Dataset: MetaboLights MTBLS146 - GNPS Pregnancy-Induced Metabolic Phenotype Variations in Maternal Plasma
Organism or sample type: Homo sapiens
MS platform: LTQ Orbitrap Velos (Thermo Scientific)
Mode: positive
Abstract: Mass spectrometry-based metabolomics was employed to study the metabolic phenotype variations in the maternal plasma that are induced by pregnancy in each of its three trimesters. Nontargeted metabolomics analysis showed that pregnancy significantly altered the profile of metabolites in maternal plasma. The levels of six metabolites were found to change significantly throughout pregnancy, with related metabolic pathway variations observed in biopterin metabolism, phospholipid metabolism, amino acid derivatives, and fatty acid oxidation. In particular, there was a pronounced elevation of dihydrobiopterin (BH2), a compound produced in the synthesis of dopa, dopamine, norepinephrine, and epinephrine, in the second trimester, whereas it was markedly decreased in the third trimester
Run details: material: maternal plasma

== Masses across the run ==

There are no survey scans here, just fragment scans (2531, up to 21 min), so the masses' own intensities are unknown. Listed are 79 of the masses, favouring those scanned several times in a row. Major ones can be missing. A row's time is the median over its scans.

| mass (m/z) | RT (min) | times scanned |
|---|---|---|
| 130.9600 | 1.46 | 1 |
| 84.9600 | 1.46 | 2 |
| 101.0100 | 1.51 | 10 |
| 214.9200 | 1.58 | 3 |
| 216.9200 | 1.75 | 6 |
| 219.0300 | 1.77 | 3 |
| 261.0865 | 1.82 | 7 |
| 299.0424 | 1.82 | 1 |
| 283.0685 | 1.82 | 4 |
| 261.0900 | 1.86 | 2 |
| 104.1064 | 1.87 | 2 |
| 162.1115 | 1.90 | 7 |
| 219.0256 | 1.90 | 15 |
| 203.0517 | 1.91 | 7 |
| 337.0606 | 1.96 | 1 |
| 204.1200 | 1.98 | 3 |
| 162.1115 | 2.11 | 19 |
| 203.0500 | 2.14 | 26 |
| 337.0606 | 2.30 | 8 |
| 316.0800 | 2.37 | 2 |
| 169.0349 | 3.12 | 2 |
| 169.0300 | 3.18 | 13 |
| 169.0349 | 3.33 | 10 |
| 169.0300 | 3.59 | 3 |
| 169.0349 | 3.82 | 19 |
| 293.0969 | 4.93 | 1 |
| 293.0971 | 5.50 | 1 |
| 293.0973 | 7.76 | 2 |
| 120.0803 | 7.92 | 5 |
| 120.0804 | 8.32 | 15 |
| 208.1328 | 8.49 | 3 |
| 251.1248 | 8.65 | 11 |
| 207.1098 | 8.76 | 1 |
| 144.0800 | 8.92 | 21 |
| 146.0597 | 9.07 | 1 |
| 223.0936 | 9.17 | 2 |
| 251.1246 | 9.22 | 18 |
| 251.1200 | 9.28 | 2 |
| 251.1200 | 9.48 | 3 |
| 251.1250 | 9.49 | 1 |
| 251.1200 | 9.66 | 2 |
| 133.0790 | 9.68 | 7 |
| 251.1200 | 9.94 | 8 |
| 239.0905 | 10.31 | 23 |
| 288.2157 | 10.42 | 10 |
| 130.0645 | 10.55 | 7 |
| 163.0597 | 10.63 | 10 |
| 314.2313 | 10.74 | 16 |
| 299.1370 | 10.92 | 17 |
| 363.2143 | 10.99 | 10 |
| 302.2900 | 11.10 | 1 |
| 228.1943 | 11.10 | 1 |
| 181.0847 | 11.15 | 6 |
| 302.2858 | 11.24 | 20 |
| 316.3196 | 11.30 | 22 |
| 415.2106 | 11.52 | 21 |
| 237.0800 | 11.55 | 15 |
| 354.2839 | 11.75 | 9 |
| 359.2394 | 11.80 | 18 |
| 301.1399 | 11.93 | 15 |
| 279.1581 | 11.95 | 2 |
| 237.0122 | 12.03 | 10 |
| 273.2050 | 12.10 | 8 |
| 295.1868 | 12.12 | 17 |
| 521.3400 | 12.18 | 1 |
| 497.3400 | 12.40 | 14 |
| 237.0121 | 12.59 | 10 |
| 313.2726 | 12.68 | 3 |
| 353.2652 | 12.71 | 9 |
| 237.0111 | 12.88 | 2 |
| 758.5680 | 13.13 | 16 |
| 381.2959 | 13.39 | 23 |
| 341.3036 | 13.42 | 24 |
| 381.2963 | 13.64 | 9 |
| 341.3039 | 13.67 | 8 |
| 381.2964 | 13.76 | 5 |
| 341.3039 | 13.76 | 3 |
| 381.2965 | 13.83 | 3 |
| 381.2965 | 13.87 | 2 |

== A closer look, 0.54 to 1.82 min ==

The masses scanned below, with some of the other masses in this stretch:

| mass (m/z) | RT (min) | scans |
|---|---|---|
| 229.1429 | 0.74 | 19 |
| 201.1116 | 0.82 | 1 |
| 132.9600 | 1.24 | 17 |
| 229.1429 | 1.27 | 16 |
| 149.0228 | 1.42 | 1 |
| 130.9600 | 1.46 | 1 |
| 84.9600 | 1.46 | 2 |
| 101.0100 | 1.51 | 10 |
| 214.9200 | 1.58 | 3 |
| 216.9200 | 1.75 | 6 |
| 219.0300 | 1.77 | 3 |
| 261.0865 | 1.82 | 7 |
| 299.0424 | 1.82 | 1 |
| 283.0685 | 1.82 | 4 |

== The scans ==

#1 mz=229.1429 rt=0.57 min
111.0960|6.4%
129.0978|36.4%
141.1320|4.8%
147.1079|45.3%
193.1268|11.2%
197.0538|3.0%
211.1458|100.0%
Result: Ion formula probably C12H21O4+. This scan alone may not settle the call. Much of the strong signal is not assigned to this ion.

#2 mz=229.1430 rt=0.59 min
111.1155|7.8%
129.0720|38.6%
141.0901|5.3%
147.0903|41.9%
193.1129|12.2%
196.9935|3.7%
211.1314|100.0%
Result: Losses from the precursor: H2O to 211.1314. Ion formula probably C12H21O4+. This scan alone may not settle the call. Confidence 0.81.

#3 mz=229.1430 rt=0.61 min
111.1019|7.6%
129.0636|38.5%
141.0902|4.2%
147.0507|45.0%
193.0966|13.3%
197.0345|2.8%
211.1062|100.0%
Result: Ion formula probably C12H21O4+. This scan alone may not settle the call. Much of the strong signal is not assigned to this ion.

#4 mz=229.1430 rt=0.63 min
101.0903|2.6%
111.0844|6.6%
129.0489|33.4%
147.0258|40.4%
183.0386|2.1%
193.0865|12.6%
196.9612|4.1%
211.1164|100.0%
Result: Ion formula probably C12H21O4+. This scan alone may not settle the call. Much of the strong signal is not assigned to this ion.

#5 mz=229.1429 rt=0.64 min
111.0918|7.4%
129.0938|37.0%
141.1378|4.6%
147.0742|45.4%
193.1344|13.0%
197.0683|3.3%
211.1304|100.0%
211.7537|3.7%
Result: Ion formula probably C12H21O4+. This scan alone may not settle the call.

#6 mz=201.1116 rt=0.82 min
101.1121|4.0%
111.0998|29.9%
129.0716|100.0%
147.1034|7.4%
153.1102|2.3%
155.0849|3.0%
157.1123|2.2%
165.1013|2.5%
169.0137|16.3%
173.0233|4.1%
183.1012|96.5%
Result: Losses from the precursor: H2O to 183.1012. Ion formula probably C10H17O4+. This scan alone may not settle the call. Much of the strong signal is not assigned to this ion.

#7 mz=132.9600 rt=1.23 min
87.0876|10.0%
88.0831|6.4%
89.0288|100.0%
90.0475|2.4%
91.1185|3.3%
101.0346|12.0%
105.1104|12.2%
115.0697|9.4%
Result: Reads as inorganic or metal-containing ion. This scan alone may not settle the call. Confidence 0.78.

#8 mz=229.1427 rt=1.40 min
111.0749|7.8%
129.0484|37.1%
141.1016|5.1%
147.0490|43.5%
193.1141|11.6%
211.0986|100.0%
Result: Ion formula probably C12H21O4+. This scan alone may not settle the call. Much of the strong signal is not assigned to this ion.

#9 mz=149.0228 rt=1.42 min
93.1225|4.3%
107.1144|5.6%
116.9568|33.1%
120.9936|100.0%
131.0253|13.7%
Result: Ion formula probably C8H5O3+. This scan alone may not settle the call. Much of the strong signal is not assigned to this ion.

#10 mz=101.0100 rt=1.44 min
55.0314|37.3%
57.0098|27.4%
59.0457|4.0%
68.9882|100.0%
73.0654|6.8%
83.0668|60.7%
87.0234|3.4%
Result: Reads as inorganic or metal-containing ion. This scan alone may not settle the call. Confidence 0.78.

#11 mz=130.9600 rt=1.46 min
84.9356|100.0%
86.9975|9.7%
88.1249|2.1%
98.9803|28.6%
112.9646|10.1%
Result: Reads as inorganic or metal-containing ion. Confidence 0.65.

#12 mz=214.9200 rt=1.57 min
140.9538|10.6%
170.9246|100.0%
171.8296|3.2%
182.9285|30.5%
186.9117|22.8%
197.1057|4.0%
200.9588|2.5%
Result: Reads as inorganic or metal-containing ion. Confidence 0.80.

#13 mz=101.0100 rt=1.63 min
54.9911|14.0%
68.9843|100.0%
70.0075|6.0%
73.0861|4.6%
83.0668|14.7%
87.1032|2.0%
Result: Reads as inorganic or metal-containing ion. This scan alone may not settle the call. Confidence 0.78.

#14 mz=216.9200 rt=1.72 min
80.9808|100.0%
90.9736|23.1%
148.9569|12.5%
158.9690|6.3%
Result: Reads as inorganic or metal-containing ion. Confidence 0.65.

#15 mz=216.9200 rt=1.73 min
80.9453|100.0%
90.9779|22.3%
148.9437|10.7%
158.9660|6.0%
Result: Reads as inorganic or metal-containing ion. Confidence 0.80.

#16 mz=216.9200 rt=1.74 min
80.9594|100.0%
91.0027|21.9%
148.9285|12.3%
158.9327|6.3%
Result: Reads as inorganic or metal-containing ion. Confidence 0.65.

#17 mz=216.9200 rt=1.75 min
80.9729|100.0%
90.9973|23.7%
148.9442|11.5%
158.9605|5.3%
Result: Reads as inorganic or metal-containing ion. This scan alone may not settle the call. Confidence 0.78.

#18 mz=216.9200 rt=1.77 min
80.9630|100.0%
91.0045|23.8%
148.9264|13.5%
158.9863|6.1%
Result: Reads as inorganic or metal-containing ion. Confidence 0.65.

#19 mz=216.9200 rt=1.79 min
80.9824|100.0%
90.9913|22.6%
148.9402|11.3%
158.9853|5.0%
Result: Reads as inorganic or metal-containing ion. Confidence 0.80.

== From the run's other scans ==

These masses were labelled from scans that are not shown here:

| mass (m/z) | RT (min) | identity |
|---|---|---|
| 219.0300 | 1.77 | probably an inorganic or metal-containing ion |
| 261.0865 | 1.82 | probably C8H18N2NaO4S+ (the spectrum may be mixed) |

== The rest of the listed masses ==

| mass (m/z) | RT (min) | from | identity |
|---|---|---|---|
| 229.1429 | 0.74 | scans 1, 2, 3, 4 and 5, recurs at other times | tentatively C12H21O4+ (the spectrum may be mixed) (perhaps background, or a peak's tail) |
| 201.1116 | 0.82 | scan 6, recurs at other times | tentatively C10H17O4+ (the spectrum may be mixed) (perhaps background, or a peak's tail) |
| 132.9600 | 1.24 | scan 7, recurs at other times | probably an inorganic or metal-containing ion (perhaps background, or a peak's tail) |
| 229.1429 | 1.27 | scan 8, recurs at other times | tentatively C12H21O4+ (the spectrum may be mixed) (perhaps background, or a peak's tail) |
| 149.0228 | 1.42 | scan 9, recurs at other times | tentatively C8H5O3+ (the spectrum may be mixed) (perhaps background, or a peak's tail) |
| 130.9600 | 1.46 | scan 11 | probably an inorganic or metal-containing ion |
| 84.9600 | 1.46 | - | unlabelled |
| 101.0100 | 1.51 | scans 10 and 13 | probably an inorganic or metal-containing ion |
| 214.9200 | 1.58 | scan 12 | probably an inorganic or metal-containing ion |
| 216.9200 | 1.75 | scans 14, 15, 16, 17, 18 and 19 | probably an inorganic or metal-containing ion |
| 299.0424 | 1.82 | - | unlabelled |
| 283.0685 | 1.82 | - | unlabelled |